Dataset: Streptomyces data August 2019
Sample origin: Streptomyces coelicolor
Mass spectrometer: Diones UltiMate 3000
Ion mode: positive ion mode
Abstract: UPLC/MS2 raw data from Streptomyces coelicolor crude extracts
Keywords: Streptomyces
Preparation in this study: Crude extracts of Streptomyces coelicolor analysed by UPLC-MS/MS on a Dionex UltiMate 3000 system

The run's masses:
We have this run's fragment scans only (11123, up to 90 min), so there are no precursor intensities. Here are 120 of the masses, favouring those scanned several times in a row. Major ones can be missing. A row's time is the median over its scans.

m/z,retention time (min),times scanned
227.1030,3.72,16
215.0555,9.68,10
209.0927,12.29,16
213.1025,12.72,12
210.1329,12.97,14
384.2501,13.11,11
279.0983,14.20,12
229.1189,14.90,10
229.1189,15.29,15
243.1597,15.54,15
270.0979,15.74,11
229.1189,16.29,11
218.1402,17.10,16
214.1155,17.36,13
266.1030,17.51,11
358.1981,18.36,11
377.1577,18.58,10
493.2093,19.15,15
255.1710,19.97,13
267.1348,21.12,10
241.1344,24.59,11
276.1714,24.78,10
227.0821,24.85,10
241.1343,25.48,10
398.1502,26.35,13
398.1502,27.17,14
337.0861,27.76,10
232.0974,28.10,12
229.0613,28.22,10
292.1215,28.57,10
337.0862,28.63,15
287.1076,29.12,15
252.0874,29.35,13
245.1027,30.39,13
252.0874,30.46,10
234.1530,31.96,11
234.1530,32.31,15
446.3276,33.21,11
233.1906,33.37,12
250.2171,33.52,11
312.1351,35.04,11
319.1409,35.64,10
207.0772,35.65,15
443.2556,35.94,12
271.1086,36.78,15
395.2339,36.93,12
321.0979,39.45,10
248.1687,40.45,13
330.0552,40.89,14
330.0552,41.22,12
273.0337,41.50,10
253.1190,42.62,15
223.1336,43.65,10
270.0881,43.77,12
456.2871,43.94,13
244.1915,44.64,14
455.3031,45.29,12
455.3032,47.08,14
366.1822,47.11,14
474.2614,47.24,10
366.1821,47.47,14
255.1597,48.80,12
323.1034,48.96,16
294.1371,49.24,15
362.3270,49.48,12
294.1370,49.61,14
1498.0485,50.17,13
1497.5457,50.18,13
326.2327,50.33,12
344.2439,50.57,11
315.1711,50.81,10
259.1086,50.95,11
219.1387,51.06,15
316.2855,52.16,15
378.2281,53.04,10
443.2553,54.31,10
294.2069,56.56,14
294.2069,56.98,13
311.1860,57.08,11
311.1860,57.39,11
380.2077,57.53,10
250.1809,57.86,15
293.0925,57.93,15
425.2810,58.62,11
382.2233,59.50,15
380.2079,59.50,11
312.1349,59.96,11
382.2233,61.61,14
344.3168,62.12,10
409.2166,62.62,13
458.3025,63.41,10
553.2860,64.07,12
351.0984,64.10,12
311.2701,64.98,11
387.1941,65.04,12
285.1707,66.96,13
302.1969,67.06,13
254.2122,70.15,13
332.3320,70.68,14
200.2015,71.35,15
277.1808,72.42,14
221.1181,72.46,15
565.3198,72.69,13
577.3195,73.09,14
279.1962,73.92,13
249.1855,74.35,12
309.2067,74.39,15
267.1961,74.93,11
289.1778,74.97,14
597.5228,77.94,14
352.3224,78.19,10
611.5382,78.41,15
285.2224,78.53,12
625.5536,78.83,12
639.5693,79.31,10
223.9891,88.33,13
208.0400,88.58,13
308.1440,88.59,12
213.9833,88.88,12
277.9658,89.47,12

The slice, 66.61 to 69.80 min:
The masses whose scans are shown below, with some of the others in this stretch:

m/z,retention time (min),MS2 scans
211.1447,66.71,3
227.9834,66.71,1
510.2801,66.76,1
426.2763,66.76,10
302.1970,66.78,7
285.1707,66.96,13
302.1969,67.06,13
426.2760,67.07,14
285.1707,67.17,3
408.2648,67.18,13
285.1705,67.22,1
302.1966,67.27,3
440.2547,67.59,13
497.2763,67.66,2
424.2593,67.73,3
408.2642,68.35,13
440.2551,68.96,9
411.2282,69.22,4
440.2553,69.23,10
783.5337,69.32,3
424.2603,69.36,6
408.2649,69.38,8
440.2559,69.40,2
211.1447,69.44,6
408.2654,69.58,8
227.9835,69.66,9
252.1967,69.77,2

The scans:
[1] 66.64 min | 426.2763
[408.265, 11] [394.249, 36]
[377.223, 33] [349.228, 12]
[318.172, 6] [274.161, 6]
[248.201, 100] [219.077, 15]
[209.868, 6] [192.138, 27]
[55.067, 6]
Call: Likely formula C25H35N3O3 ([M+H]+, ion C25H36N3O3+). Estimated probability 0.87.
Peak formulas, by exact mass: 192.138 = C12H18NO+ | 219.077 = C11H11N2O3+ | 248.201 = C16H26NO+ | 349.228 = C23H29N2O+ (loss of C2H7NO2) | 377.223 = C24H29N2O2+ | 394.249 = C24H32N3O2+ (loss of CH4O) | 408.265 = C25H34N3O2+ (loss of H2O)

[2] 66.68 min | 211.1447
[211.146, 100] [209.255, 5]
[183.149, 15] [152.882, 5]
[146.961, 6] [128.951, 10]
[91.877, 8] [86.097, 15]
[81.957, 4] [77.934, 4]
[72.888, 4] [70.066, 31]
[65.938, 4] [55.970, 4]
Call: Tentatively Cyclo(proline-leucine), CC(C)CC1NC(=O)C2CCCN2C1=O or a related isomer (C11H18N2O2, [M+H]+). Estimated probability 0.60. Class: Carboxylic acids and derivatives.
Chance of each structure for C11H18N2O2 [M+H]+: Cyclo(proline-leucine), CC(C)CC1NC(=O)C2CCCN2C1=O, p=0.39 | CCCCC1NC(=O)C2CCCN2C1=O, p=0.05 | something else, p=0.56
Peak formulas, by exact mass: 70.066 = C4H8N+ | 86.097 = C5H12N+ | 183.149 = C10H19N2O+ (loss of CO) | 211.146 = precursor

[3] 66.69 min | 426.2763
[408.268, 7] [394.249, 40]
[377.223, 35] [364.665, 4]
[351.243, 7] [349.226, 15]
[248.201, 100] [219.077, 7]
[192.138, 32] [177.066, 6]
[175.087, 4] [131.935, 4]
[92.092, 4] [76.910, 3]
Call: Likely formula C25H35N3O3 ([M+H]+, ion C25H36N3O3+). Estimated probability 0.87.
Peak formulas, by exact mass: 175.087 = C10H11N2O+ | 177.066 = C9H9N2O2+ | 192.138 = C12H18NO+ | 219.077 = C11H11N2O3+ | 248.201 = C16H26NO+ | 351.243 = C23H31N2O+ (loss of C2H5NO2) | 377.223 = C24H29N2O2+ | 394.249 = C24H32N3O2+ (loss of CH4O)

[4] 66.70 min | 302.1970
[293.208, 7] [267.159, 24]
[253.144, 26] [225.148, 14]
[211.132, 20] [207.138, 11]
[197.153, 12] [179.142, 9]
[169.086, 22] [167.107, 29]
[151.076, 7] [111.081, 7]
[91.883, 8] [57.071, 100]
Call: Likely formula C15H24O5 ([M+NH4]+, ion C15H28NO5+). Estimated probability 0.98.
Peak formulas, by exact mass: 57.071 = C4H9+ | 111.081 = C7H11O+ | 151.076 = C9H11O2+ | 167.107 = C10H15O2+ | 169.086 = C9H13O3+ | 179.142 = C12H19O+ | 197.153 = C12H21O2+ | 207.138 = C13H19O2+ | 211.132 = C12H19O3+ (loss of C3H9NO2) | 225.148 = C13H21O3+ (loss of C2H7NO2) | 253.144 = C14H21O4+ | 267.159 = C15H23O4+ (loss of H2O + NH3)

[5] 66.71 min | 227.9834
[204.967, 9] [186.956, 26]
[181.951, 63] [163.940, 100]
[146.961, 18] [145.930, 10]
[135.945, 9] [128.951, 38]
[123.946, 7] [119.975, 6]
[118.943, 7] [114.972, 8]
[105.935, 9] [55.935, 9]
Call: Likely inorganic or metal-containing ion. Estimated probability 0.80.

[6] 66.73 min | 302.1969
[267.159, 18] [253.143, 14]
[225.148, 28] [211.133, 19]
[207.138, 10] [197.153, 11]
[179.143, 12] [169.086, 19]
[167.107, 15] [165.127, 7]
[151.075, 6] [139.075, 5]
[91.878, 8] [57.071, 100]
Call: Likely formula C15H24O5 ([M+NH4]+, ion C15H28NO5+). Estimated probability 0.97.
Peak formulas, by exact mass: 57.071 = C4H9+ | 139.075 = C8H11O2+ | 151.075 = C9H11O2+ | 165.127 = C11H17O+ | 167.107 = C10H15O2+ | 169.086 = C9H13O3+ | 179.143 = C12H19O+ | 197.153 = C12H21O2+ | 207.138 = C13H19O2+ | 211.133 = C12H19O3+ (loss of C3H9NO2) | 225.148 = C13H21O3+ (loss of C2H7NO2) | 253.143 = C14H21O4+ | 267.159 = C15H23O4+ (loss of H2O + NH3)

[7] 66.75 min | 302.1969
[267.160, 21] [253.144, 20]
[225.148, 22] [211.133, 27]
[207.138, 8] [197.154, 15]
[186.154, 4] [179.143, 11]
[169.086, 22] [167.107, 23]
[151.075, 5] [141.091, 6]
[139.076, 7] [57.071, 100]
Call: Likely formula C15H24O5 ([M+NH4]+, ion C15H28NO5+). Estimated probability 0.98.
Peak formulas, by exact mass: 57.071 = C4H9+ | 139.076 = C8H11O2+ | 141.091 = C8H13O2+ | 151.075 = C9H11O2+ | 167.107 = C10H15O2+ | 169.086 = C9H13O3+ | 179.143 = C12H19O+ | 197.154 = C12H21O2+ | 207.138 = C13H19O2+ | 211.133 = C12H19O3+ (loss of C3H9NO2) | 225.148 = C13H21O3+ (loss of C2H7NO2) | 253.144 = C14H21O4+

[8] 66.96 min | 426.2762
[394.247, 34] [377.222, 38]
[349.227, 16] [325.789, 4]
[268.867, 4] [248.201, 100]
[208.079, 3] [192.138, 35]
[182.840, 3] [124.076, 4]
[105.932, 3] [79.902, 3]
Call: Likely formula C25H35N3O3 ([M+H]+, ion C25H36N3O3+). Estimated probability 0.89.
Peak formulas, by exact mass: 124.076 = C7H10NO+ | 192.138 = C12H18NO+ | 248.201 = C16H26NO+ | 349.227 = C23H29N2O+ (loss of C2H7NO2) | 377.222 = C24H29N2O2+

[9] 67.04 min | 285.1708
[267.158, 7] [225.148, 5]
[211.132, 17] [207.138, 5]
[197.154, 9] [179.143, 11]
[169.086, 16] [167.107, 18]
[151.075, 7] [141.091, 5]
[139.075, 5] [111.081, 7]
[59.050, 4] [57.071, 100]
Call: Likely formula C15H24O5 ([M+H]+, ion C15H25O5+). Estimated probability 0.86.
Peak formulas, by exact mass: 57.071 = C4H9+ | 59.050 = C3H7O+ | 111.081 = C7H11O+ | 139.075 = C8H11O2+ | 141.091 = C8H13O2+ | 151.075 = C9H11O2+ | 167.107 = C10H15O2+ | 169.086 = C9H13O3+ | 179.143 = C12H19O+ | 197.154 = C12H21O2+ (loss of C3H4O3) | 207.138 = C13H19O2+ (loss of C2H6O3) | 211.132 = C12H19O3+ (loss of C3H6O2) | 225.148 = C13H21O3+ (loss of C2H4O2)

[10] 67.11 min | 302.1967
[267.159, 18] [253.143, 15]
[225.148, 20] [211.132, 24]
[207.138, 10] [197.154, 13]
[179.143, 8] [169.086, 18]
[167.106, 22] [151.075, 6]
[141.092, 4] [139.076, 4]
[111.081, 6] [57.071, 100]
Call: Likely formula C15H24O5 ([M+NH4]+, ion C15H28NO5+). Estimated probability 0.98.
Peak formulas, by exact mass: 57.071 = C4H9+ | 111.081 = C7H11O+ | 139.076 = C8H11O2+ | 141.092 = C8H13O2+ | 151.075 = C9H11O2+ | 167.106 = C10H15O2+ | 169.086 = C9H13O3+ | 179.143 = C12H19O+ | 197.154 = C12H21O2+ | 207.138 = C13H19O2+ | 211.132 = C12H19O3+ (loss of C3H9NO2) | 225.148 = C13H21O3+ (loss of C2H7NO2) | 253.143 = C14H21O4+ | 267.159 = C15H23O4+ (loss of H2O + NH3)

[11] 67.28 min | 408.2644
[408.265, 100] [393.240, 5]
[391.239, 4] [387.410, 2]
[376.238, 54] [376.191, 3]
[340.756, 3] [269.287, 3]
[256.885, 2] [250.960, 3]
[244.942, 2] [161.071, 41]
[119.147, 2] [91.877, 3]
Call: Best ion formula, uncertain: C25H34N3O2+. This scan alone may not settle the call. Estimated probability 0.78.
Chance of each structure for C25H33N3O2 [M+H]+: Premarineosin A, COC1=CC(c2ccc[nH]2)=NC12OC(C)CC1CCCCCCCc3ccc([nH]3)C12, p=0.27 | COC1=CC(c2ccc[nH]2)=NC1=Cc1ccc(CCCCCCCCCC(C)=O)[nH]1, p=0.05 | something else, p=0.68
Peak formulas, by exact mass: 161.071 = C9H9N2O+ | 376.238 = C24H30N3O+ (loss of CH4O) | 391.239 = C25H31N2O2+ (loss of NH3) | 408.265 = precursor

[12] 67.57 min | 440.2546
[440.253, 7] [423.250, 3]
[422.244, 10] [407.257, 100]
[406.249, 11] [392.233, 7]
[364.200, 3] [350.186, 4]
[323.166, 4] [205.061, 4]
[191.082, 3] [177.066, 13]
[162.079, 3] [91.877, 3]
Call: Losses from the precursor: H2O to 422.244. Ranked ion formulas (unconfirmed): C25H34N3O4+ 0.27. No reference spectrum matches.

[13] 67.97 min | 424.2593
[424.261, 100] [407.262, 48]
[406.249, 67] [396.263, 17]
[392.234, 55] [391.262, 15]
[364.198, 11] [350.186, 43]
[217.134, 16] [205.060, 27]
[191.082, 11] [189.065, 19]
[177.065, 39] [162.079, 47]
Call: Best ion formula, uncertain: C25H34N3O3+. This scan alone may not settle the call. Estimated probability 0.70.
Peak formulas, by exact mass: 162.079 = C9H10N2O+• | 177.065 = C9H9N2O2+ | 189.065 = C10H9N2O2+ | 191.082 = C10H11N2O2+ | 205.060 = C10H9N2O3+ | 217.134 = C13H17N2O+ | 350.186 = C21H24N3O2+ (loss of C4H10O) | 392.234 = C24H30N3O2+ (loss of CH4O) | 406.249 = C25H32N3O2+ (loss of H2O) | 424.261 = precursor

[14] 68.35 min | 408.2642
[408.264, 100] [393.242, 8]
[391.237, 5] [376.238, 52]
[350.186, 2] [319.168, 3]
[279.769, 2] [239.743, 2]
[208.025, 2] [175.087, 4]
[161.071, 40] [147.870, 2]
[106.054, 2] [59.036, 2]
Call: Losses from the precursor: CH4O to 376.238. By mass alone: 161.071 C9H9N2O+. No formula scored well. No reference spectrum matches.

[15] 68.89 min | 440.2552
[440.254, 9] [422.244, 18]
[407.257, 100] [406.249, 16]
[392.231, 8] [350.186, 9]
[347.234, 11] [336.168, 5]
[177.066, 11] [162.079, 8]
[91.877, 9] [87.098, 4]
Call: Level 4: C25H33N3O4 | [M+H]+.
Peak formulas, by exact mass: 177.066 = C9H9N2O2+ | 347.234 = C20H31N2O3+ (loss of C5H3NO) | 422.244 = C25H32N3O3+ (loss of H2O) | 440.254 = precursor

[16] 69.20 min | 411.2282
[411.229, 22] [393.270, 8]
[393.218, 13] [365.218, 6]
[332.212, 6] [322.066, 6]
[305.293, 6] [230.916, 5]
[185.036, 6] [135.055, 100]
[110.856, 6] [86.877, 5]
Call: Best ion formula, uncertain: C24H31N2O4+. This scan alone may not settle the call. Estimated probability 0.54.
Peak formulas, by exact mass: 135.055 = C7H7N2O+ | 393.218 = C24H29N2O3+ (loss of H2O) | 411.229 = precursor

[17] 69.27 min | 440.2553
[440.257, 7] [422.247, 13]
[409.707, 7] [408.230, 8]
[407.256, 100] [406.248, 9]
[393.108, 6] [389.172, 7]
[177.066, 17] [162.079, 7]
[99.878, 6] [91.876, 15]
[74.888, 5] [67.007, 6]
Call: Ranked ion formulas (unconfirmed): C25H34N3O4+ 0.32. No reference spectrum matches.

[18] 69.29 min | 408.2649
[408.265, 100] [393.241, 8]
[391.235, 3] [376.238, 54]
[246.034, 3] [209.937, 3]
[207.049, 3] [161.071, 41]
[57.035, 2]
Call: Likely formula C25H33N3O2 ([M+H]+, ion C25H34N3O2+). This scan alone may not settle the call. Estimated probability 0.71.
Chance of each structure for C25H33N3O2 [M+H]+: Premarineosin A, COC1=CC(c2ccc[nH]2)=NC12OC(C)CC1CCCCCCCc3ccc([nH]3)C12, p=0.27 | COC1=CC(c2ccc[nH]2)=NC1=Cc1ccc(CCCCCCCCCC(C)=O)[nH]1, p=0.05 | something else, p=0.68
Peak formulas, by exact mass: 57.035 = C3H5O+ | 161.071 = C9H9N2O+ | 376.238 = C24H30N3O+ (loss of CH4O) | 393.241 = C24H31N3O2+• | 408.265 = precursor

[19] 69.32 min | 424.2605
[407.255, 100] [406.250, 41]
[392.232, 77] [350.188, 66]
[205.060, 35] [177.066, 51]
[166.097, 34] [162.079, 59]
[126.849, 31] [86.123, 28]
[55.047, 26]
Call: Ion formula C25H34N3O3+; adduct and structure open.

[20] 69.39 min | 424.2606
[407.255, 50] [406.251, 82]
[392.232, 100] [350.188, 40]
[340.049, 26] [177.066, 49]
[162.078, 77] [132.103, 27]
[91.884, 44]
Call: Best ion formula, uncertain: C25H34N3O3+. This scan alone may not settle the call.

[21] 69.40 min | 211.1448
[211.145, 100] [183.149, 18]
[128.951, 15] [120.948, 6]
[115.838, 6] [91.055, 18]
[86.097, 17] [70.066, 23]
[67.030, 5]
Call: Tentatively Cyclo(proline-leucine), CC(C)CC1NC(=O)C2CCCN2C1=O or a related isomer (C11H18N2O2, [M+H]+). Estimated probability 0.61. Class: Carboxylic acids and derivatives.
Peak formulas, by exact mass: 67.030 = C3H3N2+ | 70.066 = C4H8N+ | 86.097 = C5H12N+ | 91.055 = C7H7+ | 183.149 = C10H19N2O+ (loss of CO) | 211.145 = precursor

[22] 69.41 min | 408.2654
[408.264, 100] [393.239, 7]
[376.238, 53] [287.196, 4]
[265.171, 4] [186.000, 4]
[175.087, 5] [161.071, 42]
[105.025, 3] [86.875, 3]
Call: Likely formula C25H33N3O2 ([M+H]+, ion C25H34N3O2+). This scan alone may not settle the call. Estimated probability 0.71.
Chance of each structure for C25H33N3O2 [M+H]+: Premarineosin A, COC1=CC(c2ccc[nH]2)=NC12OC(C)CC1CCCCCCCc3ccc([nH]3)C12, p=0.27 | COC1=CC(c2ccc[nH]2)=NC1=Cc1ccc(CCCCCCCCCC(C)=O)[nH]1, p=0.05 | something else, p=0.68
Peak formulas, by exact mass: 161.071 = C9H9N2O+ | 175.087 = C10H11N2O+ | 265.171 = C18H21N2+ | 376.238 = C24H30N3O+ (loss of CH4O) | 408.264 = precursor

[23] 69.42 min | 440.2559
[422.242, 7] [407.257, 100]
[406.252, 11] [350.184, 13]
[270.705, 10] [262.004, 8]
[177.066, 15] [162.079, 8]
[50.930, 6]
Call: Ranked ion formulas (unconfirmed): C25H34N3O4+ 0.57. Top candidate: [M+H]+ of C25H33N3O4. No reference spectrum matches.

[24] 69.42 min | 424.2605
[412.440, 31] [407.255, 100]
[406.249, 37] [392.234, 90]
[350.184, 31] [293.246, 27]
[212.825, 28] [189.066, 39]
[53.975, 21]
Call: Best ion formula, uncertain: C25H34N3O3+.

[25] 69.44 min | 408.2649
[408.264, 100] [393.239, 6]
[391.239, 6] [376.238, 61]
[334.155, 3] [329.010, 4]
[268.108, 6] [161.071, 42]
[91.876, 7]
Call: Best ion formula, uncertain: C25H34N3O2+. This scan alone may not settle the call. Estimated probability 0.78.
Chance of each structure for C25H33N3O2 [M+H]+: Premarineosin A, COC1=CC(c2ccc[nH]2)=NC12OC(C)CC1CCCCCCCc3ccc([nH]3)C12, p=0.27 | COC1=CC(c2ccc[nH]2)=NC1=Cc1ccc(CCCCCCCCCC(C)=O)[nH]1, p=0.05 | something else, p=0.68
Peak formulas, by exact mass: 161.071 = C9H9N2O+ | 268.108 = C15H14N3O2+ | 376.238 = C24H30N3O+ (loss of CH4O) | 391.239 = C25H31N2O2+ (loss of NH3) | 408.264 = precursor

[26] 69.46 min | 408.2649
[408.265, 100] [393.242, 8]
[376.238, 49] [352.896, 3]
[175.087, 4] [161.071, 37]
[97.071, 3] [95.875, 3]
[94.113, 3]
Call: Likely formula C25H33N3O2 ([M+H]+, ion C25H34N3O2+). This scan alone may not settle the call. Estimated probability 0.71.
Chance of each structure for C25H33N3O2 [M+H]+: Premarineosin A, COC1=CC(c2ccc[nH]2)=NC12OC(C)CC1CCCCCCCc3ccc([nH]3)C12, p=0.27 | COC1=CC(c2ccc[nH]2)=NC1=Cc1ccc(CCCCCCCCCC(C)=O)[nH]1, p=0.05 | something else, p=0.68
Peak formulas, by exact mass: 161.071 = C9H9N2O+ | 175.087 = C10H11N2O+ | 376.238 = C24H30N3O+ (loss of CH4O) | 393.242 = C24H31N3O2+• | 408.265 = precursor

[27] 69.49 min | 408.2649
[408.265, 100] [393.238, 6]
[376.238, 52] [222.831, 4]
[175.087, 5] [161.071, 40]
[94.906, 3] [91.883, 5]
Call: Likely formula C25H33N3O2 ([M+H]+, ion C25H34N3O2+). This scan alone may not settle the call. Estimated probability 0.70.
Chance of each structure for C25H33N3O2 [M+H]+: Premarineosin A, COC1=CC(c2ccc[nH]2)=NC12OC(C)CC1CCCCCCCc3ccc([nH]3)C12, p=0.27 | COC1=CC(c2ccc[nH]2)=NC1=Cc1ccc(CCCCCCCCCC(C)=O)[nH]1, p=0.05 | something else, p=0.68
Peak formulas, by exact mass: 161.071 = C9H9N2O+ | 175.087 = C10H11N2O+ | 376.238 = C24H30N3O+ (loss of CH4O) | 408.265 = precursor

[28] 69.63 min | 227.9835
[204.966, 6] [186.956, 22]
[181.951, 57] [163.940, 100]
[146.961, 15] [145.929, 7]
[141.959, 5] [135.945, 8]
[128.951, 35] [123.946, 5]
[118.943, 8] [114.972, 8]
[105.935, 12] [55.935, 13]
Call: Likely inorganic or metal-containing ion. Estimated probability 0.80.

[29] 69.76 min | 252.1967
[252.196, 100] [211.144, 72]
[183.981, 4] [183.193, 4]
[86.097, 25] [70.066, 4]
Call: Ion formula C15H26NO2+; adduct and structure open. This scan alone may not settle the call.

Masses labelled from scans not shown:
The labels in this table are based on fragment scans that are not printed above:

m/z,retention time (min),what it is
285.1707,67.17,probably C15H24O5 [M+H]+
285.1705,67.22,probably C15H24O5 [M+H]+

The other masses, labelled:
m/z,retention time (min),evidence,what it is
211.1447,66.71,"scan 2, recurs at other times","tentatively Cyclo(proline-leucine) or an isomer, C11H18N2O2 [M+H]+ (perhaps background, or a peak's tail)"
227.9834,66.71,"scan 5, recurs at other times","probably an inorganic or metal-containing ion (perhaps background, or a peak's tail)"
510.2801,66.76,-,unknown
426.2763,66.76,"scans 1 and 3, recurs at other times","probably C25H35N3O3 [M+H]+ (perhaps background, or a peak's tail)"
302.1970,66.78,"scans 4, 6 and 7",probably C15H24O5 [M+NH4]+
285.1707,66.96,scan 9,probably C15H24O5 [M+H]+
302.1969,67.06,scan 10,probably C15H24O5 [M+NH4]+
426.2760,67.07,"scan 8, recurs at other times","probably C25H35N3O3 [M+H]+ (perhaps background, or a peak's tail)"
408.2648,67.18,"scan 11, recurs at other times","tentatively C25H34N3O2+ (perhaps background, or a peak's tail)"
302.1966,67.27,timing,probably [M+NH4]+ of the molecule that gives 285.1705 (C15H24O5)
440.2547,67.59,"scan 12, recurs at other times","unknown (perhaps background, or a peak's tail)"
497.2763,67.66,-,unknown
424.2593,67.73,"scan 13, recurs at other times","tentatively C25H34N3O3+ (perhaps background, or a peak's tail)"
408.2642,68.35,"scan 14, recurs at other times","unknown (perhaps background, or a peak's tail)"
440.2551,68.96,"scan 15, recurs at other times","probably C25H33N3O4 [M+H]+ (perhaps background, or a peak's tail)"
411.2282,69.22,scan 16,tentatively C24H31N2O4+
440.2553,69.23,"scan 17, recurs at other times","unknown (perhaps background, or a peak's tail)"
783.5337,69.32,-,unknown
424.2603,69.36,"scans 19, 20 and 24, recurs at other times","probably C25H34N3O3+ (perhaps background, or a peak's tail)"
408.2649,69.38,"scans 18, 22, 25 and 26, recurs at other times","probably C25H33N3O2 [M+H]+ (perhaps background, or a peak's tail)"
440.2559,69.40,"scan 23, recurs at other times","unknown (perhaps background, or a peak's tail)"
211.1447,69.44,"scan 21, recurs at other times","tentatively Cyclo(proline-leucine) or an isomer, C11H18N2O2 [M+H]+ (perhaps background, or a peak's tail)"
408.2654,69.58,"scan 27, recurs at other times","probably C25H33N3O2 [M+H]+ (perhaps background, or a peak's tail)"
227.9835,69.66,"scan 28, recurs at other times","probably an inorganic or metal-containing ion (perhaps background, or a peak's tail)"
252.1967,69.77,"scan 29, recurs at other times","probably C15H26NO2+ (perhaps background, or a peak's tail)"

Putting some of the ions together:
- At 67.22 min, 2 masses probably come from one molecule, C15H24O5: 285.1705 [M+H]+ and 302.1966 [M+NH4]+.